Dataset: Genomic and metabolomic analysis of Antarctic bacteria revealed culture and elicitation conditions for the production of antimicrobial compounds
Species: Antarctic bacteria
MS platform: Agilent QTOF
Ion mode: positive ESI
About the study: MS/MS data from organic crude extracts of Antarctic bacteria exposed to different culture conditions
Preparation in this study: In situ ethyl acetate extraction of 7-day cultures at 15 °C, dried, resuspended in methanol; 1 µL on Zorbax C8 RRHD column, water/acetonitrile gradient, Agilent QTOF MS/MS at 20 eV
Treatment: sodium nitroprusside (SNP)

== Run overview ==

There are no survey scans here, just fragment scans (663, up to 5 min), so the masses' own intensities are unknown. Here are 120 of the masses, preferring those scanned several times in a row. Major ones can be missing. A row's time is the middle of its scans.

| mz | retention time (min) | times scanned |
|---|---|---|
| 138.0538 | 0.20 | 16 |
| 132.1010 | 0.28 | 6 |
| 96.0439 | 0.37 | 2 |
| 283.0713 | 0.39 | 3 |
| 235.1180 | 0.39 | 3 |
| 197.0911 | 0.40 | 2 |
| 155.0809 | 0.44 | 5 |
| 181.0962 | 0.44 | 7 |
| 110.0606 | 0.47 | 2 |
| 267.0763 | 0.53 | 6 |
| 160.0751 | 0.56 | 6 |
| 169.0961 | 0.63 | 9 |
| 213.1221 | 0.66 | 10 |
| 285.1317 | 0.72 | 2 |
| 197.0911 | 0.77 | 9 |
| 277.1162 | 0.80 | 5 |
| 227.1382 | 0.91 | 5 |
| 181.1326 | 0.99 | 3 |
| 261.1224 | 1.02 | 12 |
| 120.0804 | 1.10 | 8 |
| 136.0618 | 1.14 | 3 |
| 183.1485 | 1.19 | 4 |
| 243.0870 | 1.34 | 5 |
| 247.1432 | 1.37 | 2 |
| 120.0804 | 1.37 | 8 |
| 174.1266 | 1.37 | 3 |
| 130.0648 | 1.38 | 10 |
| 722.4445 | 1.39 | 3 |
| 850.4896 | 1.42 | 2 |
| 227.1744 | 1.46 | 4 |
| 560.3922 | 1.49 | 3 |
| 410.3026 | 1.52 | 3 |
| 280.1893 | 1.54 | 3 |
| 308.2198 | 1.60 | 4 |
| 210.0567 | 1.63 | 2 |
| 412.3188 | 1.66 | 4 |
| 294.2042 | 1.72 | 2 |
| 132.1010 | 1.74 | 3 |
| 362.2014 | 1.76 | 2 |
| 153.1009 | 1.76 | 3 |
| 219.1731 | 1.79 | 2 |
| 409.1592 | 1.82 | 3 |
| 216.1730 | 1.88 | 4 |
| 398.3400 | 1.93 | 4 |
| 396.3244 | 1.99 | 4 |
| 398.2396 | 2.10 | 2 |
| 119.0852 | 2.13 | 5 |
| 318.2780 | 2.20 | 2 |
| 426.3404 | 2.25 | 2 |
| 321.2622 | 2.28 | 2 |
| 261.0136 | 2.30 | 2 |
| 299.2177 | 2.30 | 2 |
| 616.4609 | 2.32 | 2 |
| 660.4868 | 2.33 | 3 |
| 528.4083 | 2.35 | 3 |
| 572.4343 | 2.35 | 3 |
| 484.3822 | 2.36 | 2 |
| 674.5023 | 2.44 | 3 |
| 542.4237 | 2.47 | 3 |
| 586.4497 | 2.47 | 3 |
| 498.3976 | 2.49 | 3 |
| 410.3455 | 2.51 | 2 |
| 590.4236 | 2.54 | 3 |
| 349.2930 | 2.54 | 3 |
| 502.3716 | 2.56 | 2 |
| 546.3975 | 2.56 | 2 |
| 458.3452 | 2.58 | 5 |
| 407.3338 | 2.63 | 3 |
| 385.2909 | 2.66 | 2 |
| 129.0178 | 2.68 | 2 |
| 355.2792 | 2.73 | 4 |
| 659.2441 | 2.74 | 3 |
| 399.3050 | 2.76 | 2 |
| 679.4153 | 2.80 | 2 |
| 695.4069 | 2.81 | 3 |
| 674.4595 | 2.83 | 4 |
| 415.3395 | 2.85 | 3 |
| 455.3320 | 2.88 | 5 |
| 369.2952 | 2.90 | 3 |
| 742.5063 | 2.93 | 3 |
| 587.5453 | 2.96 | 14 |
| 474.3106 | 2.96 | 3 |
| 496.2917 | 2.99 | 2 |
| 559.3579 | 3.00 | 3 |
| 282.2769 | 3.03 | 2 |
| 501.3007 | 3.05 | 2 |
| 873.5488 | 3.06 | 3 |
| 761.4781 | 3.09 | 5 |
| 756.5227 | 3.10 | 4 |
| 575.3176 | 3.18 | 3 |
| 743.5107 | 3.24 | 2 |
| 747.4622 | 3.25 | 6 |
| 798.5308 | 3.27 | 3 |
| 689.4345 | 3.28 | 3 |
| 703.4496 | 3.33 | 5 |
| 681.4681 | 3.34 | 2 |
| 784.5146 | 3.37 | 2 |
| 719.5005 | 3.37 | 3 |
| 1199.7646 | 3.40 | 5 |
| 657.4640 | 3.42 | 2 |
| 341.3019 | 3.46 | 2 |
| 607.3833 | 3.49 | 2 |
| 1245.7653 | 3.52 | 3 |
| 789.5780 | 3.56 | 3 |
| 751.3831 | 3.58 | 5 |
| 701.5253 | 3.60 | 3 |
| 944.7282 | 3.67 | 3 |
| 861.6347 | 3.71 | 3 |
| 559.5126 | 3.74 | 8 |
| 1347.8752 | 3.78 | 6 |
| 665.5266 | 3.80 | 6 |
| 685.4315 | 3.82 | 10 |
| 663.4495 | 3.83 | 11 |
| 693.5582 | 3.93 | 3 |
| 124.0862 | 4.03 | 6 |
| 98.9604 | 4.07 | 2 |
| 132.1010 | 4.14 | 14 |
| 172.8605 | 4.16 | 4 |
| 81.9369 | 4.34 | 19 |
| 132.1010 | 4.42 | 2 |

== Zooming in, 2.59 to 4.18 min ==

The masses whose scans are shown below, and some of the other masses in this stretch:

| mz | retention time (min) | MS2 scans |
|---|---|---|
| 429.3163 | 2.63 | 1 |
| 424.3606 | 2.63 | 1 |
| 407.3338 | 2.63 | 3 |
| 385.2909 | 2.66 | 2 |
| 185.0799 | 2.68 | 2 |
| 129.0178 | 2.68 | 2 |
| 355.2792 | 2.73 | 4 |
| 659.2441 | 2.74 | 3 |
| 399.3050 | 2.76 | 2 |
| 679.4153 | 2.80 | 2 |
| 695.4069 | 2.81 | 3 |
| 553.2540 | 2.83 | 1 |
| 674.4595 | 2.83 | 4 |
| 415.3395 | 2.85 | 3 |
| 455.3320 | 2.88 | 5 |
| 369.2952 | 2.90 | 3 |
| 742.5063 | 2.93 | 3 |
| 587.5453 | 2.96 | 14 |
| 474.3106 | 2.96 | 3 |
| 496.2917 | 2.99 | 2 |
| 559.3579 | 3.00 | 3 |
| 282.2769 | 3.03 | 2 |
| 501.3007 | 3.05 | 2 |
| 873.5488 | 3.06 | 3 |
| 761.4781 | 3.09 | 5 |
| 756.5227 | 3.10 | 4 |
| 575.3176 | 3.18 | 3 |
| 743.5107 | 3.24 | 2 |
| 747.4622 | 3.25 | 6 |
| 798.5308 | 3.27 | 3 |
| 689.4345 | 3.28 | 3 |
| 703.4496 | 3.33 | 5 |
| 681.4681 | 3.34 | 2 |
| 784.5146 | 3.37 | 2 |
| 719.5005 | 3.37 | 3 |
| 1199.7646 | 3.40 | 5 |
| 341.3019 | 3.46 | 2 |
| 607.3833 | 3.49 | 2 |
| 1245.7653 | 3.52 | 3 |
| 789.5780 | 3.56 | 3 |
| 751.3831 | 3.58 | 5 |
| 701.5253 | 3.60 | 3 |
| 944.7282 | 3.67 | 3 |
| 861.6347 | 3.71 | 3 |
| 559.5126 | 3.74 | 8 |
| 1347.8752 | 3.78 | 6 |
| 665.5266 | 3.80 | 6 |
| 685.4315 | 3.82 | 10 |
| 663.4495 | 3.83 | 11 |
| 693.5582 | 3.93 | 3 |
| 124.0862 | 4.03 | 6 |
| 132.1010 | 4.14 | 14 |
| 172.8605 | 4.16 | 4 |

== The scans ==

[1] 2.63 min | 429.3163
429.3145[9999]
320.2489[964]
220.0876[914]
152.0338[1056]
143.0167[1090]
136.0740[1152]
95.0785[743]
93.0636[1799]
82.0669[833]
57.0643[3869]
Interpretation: Tentative composition C22H46NaO6+. Another ion of the same compound would help confirm this.

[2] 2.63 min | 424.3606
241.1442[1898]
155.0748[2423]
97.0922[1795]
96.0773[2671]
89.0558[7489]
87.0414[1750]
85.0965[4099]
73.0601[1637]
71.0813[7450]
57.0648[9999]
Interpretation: Composition C22H50NO6+; not identified further. A better scan would help confirm this. Much of the strong signal is not assigned to this ion.

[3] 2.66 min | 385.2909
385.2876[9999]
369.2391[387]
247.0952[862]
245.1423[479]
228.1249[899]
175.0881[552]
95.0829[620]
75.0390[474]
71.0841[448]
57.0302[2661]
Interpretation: Tentative composition C20H42NaO5+. Another ion of the same compound would help confirm this.

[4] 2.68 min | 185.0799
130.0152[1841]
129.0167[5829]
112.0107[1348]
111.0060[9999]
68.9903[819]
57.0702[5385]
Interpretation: Composition C9H13O4+; not identified further. A better scan would help confirm this.
Peak formulas, by exact mass: 57.0702 C4H9+; 111.0060 C5H3O3+ loss of C4H10O; 129.0167 C5H5O4+ loss of C4H8

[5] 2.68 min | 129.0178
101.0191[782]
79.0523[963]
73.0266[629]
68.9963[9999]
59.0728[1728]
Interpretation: C5H5O4+; most likely C5H4O4 as [M+H]+. No structure assigned.
Peak formulas, by exact mass: 68.9963 C3HO2+ loss of C2H4O2; 73.0266 C3H5O2+ loss of C2O2

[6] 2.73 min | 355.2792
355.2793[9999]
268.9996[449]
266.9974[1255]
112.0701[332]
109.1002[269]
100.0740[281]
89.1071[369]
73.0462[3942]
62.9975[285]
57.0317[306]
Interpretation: Likely siloxane background ion.

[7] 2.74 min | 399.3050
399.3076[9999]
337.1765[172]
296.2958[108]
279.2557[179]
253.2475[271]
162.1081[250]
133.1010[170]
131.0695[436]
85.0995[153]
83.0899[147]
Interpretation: Precursor loses C6H10O4 to 253.2475. By mass alone: 133.1010 C10H13+, 85.0995 C6H13+.

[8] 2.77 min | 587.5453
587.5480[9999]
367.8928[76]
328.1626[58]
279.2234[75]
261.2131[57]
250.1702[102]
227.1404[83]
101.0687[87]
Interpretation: Composition C36H72N2NaO2+; not identified further. Another ion of the same compound would help confirm this.

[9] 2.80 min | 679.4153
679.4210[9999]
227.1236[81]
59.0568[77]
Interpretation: Tentatively CC(C)(C)c1cc(CCC(=O)OCC(CO)(CO)COC(=O)CCc2cc(C(C)(C)C)c(O)c(C(C)(C)C)c2)cc(C(C)(C)C)c1O (C39H60O8, [M+Na]+). Class: Benzene and substituted derivatives. Another ion of the same compound would help confirm this.
Peak formulas, by exact mass: 227.1236 C10H20NaO4+; 679.4210 C39H60NaO8+ (precursor)

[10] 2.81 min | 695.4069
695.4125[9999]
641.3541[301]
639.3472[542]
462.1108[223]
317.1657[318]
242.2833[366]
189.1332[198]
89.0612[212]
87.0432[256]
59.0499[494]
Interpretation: Precursor loses C4H8 to 639.3472. By mass alone: 87.0432 C4H7O2+, 59.0499 C3H7O+.

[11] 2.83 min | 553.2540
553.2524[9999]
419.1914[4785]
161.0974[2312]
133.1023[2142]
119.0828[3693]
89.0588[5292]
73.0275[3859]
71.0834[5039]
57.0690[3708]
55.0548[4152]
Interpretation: By mass alone: 89.0588 C4H9O2+, 73.0275 C3H5O2+, 57.0690 C4H9+, 55.0548 C4H7+. Possible markers: 89.0588 (polyethylene glycol unit).

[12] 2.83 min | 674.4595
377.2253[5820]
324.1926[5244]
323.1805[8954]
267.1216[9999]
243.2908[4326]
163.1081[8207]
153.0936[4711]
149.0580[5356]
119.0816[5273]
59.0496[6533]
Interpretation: Appears at about the same time as scan 9, and together they fit one molecule, C39H60O8, as [M+Na]+ there and [M+NH4]+ here. The ion is then C39H64NO8+.

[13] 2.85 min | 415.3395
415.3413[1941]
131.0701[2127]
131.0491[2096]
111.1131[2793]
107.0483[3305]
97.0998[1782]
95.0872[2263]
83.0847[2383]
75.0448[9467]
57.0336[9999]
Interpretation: C24H47O5+; most likely C24H46O5 as [M+H]+. No structure assigned. Class: Glycerolipids. A better scan would help confirm this.
Peak formulas, by exact mass: 57.0336 C3H5O+; 75.0448 C3H7O2+; 83.0847 C6H11+; 97.0998 C7H13+; 107.0483 C7H7O+; 131.0491 C9H7O+; 131.0701 C6H11O3+; 415.3413 C24H47O5+ (precursor)

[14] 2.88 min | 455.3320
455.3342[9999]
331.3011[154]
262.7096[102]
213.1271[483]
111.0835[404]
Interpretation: Tentative composition C24H48NaO6+. A better scan would help confirm this.

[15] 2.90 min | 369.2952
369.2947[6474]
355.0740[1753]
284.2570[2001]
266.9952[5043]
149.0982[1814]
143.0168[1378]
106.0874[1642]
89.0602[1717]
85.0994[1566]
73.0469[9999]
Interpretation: Likely siloxane background ion. A better scan would help confirm this.

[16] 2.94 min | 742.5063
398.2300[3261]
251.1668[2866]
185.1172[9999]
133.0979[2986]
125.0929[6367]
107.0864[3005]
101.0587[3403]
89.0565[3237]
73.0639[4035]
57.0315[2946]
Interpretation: Tentative composition C40H72NO11+.
Peak formulas, by exact mass: 73.0639 C4H9O+; 101.0587 C5H9O2+; 107.0864 C8H11+; 185.1172 C10H17O3+; 398.2300 C24H32NO4+

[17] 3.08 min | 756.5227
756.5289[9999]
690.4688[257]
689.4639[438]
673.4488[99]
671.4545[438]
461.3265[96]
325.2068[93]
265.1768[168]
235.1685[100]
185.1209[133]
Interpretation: Composition C41H74NO11+; not identified further.
Peak formulas, by exact mass: 235.1685 C15H23O2+; 265.1768 C16H25O3+; 461.3265 C28H45O5+; 671.4545 C40H63O8+; 673.4488 C36H65O11+ loss of C5H9N; 689.4639 C40H65O9+; 756.5289 C41H74NO11+ (precursor)

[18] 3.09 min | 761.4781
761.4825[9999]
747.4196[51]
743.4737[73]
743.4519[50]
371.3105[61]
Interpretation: [M+Na]+ of C41H70O11; a weak lead is COC1CC(CCC2CCC(C)C(C(C)C(=O)O)O2)OC2(OC(C)(C3CCC(C)(C4OC(C5OC(O)(CO)C(C)CC5C)CC4C)O3)CC2C)C1C or something close to it. Another ion of the same compound would help confirm this.
Peak formulas, by exact mass: 371.3105 C22H43O4+; 743.4737 C41H68NaO10+ loss of H2O; 761.4825 C41H70NaO11+ (precursor)

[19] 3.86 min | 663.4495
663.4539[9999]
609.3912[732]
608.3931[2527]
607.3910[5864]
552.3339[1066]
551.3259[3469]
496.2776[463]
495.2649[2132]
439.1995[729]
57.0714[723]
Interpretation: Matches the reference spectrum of Tris(2,4-di-tert-butylphenyl)phosphate. Formula C42H63O4P, ion [M+H]+, structure C(C)(C)(C)c1ccc(OP(=O)(Oc2ccc(C(C)(C)C)cc2C(C)(C)C)Oc2ccc(C(C)(C)C)cc2C(C)(C)C)c(C(C)(C)C)c1. A positional isomer or stereoisomer could give the same spectrum. Compound class: Organic acids and derivatives > Organic phosphoric acids and derivatives.
Peak formulas, by exact mass: 439.1995 C26H32O4P+; 495.2649 C30H40O4P+; 551.3259 C34H48O4P+; 607.3910 C38H56O4P+ loss of C4H8; 663.4539 C42H64O4P+ (precursor)

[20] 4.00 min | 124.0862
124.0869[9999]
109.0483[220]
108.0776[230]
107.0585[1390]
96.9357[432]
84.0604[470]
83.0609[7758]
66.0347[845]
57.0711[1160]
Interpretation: Composition C6H10N3+; not identified further.
Peak formulas, by exact mass: 57.0711 C4H9+ loss of C2HN3; 66.0347 C4H4N+ loss of C2H6N2; 83.0609 C4H7N2+ loss of C2H3N; 107.0585 C6H7N2+ loss of NH3; 124.0869 C6H10N3+ (precursor)

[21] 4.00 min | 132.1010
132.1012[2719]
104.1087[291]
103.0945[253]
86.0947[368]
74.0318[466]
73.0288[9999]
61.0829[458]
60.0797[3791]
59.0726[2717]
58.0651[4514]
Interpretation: Composition C6H14NO2+; not identified further. Class: Organonitrogen compounds.
Peak formulas, by exact mass: 58.0651 C3H8N+ loss of C3H6O2; 60.0797 C3H10N+ loss of C3H4O2; 73.0288 C3H5O2+ loss of C3H9N; 132.1012 C6H14NO2+ (precursor)
Structure candidates for C6H13NO2 [M+H]+, most likely first: 0.52 Beta-alanine betaine, C[N+](C)(C)CCC(=O)[O-]; 0.48 something else

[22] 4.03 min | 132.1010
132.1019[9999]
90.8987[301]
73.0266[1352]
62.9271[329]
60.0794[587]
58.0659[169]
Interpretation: C6H14NO2+; most likely C6H13NO2 as [M+H]+. No structure assigned.
Peak formulas, by exact mass: 58.0659 C3H8N+ loss of C3H6O2; 60.0794 C3H10N+ loss of C3H4O2; 73.0266 C3H5O2+ loss of C3H9N; 132.1019 C6H14NO2+ (precursor)
Structure candidates, most likely first: 0.10 (1-methoxy-2-oxoethyl)-trimethylazanium, COC(C=O)[N+](C)(C)C as [M]+; 0.05 (2-hydroxy-3-oxopropyl)-trimethylazanium, C[N+](C)(C)CC(O)C=O as [M]+; 0.05 N-propyldioxolan-3-amine, CCCNC1CCOO1 as [M+H]+; 0.80 something else

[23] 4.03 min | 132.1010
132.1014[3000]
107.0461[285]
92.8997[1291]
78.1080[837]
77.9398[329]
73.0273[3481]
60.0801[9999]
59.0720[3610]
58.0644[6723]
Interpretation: Composition C6H14NO2+; not identified further. Class: Organonitrogen compounds.
Peak formulas, by exact mass: 58.0644 C3H8N+ loss of C3H6O2; 60.0801 C3H10N+ loss of C3H4O2; 73.0273 C3H5O2+ loss of C3H9N; 132.1014 C6H14NO2+ (precursor)
Structure candidates for C6H13NO2 [M+H]+, most likely first: 0.52 Beta-alanine betaine, C[N+](C)(C)CCC(=O)[O-]; 0.48 something else

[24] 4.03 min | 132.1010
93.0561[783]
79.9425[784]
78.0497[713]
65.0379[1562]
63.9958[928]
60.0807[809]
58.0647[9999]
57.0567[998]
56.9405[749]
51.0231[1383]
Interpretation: Composition C6H14NO2+; not identified further.
Peak formulas, by exact mass: 51.0231 C4H3+; 58.0647 C3H8N+ loss of C3H6O2; 60.0807 C3H10N+ loss of C3H4O2; 65.0379 C5H5+

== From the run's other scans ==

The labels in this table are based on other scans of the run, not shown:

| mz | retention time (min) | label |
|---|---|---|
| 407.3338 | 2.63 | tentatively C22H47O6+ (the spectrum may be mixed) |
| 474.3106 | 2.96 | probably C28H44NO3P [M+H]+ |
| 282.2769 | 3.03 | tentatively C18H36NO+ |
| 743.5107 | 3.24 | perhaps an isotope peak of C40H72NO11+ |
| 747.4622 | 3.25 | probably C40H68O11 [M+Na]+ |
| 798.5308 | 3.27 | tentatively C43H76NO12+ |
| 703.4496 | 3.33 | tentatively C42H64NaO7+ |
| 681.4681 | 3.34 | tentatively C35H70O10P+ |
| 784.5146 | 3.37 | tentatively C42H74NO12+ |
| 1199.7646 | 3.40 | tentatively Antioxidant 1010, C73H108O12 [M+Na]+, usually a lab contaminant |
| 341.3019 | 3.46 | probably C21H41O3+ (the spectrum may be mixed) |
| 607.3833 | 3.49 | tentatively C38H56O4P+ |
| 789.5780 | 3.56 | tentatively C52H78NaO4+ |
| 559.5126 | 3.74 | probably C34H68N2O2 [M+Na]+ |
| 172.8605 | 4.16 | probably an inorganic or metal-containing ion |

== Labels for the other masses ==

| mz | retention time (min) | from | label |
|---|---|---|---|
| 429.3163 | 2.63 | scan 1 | tentatively C22H46NaO6+ |
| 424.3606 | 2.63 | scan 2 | probably C22H50NO6+ (the spectrum may be mixed) |
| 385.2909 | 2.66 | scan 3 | tentatively C20H42NaO5+ |
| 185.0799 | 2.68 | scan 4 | probably C9H13O4+ |
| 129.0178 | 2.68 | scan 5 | probably C5H4O4 [M+H]+ |
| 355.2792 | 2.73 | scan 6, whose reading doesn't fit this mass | not assigned |
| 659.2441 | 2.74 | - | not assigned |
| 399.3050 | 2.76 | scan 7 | not assigned |
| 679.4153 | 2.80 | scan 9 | tentatively CC(C)(C)c1cc(CCC(=O)OCC(CO)(CO)COC(=O)CCc2cc(C(C)(C)C)c(O)c(C(C)(C)C)c2)cc(C(C)(C)C)c1O, C39H60O8 [M+Na]+, usually a lab contaminant |
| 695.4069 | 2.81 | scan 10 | not assigned |
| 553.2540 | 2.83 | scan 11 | not assigned |
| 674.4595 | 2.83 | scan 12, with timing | probably [M+NH4]+ of the molecule that gives 679.4153 (C39H60O8), usually a lab contaminant |
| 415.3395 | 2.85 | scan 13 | probably C24H46O5 [M+H]+ |
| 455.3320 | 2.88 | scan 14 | tentatively C24H48NaO6+ |
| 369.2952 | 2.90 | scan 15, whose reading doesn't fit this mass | not assigned |
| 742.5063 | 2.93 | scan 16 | tentatively C40H72NO11+ |
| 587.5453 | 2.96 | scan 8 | probably C36H72N2NaO2+ |
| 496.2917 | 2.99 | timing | probably [M+Na]+ of the molecule that gives 474.3106 (C28H44NO3P) |
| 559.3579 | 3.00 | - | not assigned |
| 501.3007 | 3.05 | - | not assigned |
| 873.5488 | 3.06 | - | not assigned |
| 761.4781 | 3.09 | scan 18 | tentatively COC1CC(CCC2CCC(C)C(C(C)C(=O)O)O2)OC2(OC(C)(C3CCC(C)(C4OC(C5OC(O)(CO)C(C)CC5C)CC4C)O3)CC2C)C1C or an isomer, C41H70O11 [M+Na]+ |
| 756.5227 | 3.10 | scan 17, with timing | probably [M+NH4]+ of the molecule that gives 761.4781 (C41H70O11) |
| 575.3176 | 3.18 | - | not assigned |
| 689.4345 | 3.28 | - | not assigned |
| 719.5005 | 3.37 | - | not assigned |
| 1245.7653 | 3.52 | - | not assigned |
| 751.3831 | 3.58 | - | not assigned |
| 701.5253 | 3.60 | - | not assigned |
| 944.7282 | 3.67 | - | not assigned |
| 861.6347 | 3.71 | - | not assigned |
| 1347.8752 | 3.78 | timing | probably [2M+Na]+ of the molecule that gives 663.4495 (putatively Tris(2,4-di-tert-butylphenyl)phosphate), usually a lab contaminant |
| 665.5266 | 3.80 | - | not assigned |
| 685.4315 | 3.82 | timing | probably [M+Na]+ of the molecule that gives 663.4495 (putatively Tris(2,4-di-tert-butylphenyl)phosphate), usually a lab contaminant |
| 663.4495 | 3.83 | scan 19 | putatively Tris(2,4-di-tert-butylphenyl)phosphate, C42H63O4P [M+H]+, usually a lab contaminant |
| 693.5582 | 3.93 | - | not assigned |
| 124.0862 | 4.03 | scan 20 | C6H10N3+ |
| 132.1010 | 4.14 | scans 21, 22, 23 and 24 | probably C6H13NO2 [M+H]+ |

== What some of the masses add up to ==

- At 2.80 min, 2 masses probably come from one molecule, tentatively CC(C)(C)c1cc(CCC(=O)OCC(CO)(CO)COC(=O)CCc2cc(C(C)(C)C)c(O)c(C(C)(C)C)c2)cc(C(C)(C)C)c1O (C39H60O8), usually a lab contaminant: 679.4153 [M+Na]+ and 674.4595 [M+NH4]+.
- At 2.96 min, 2 masses probably come from one molecule, C28H44NO3P: 474.3106 [M+H]+ and 496.2917 [M+Na]+.
- At 3.09 min, 2 masses probably come from one molecule, tentatively COC1CC(CCC2CCC(C)C(C(C)C(=O)O)O2)OC2(OC(C)(C3CCC(C)(C4OC(C5OC(O)(CO)C(C)CC5C)CC4C)O3)CC2C)C1C or an isomer (C41H70O11): 761.4781 [M+Na]+ and 756.5227 [M+NH4]+.
- At 3.83 min, 3 masses probably come from one molecule, putatively Tris(2,4-di-tert-butylphenyl)phosphate (C42H63O4P), usually a lab contaminant: 663.4495 [M+H]+, 685.4315 [M+Na]+ and 1347.8752 [2M+Na]+.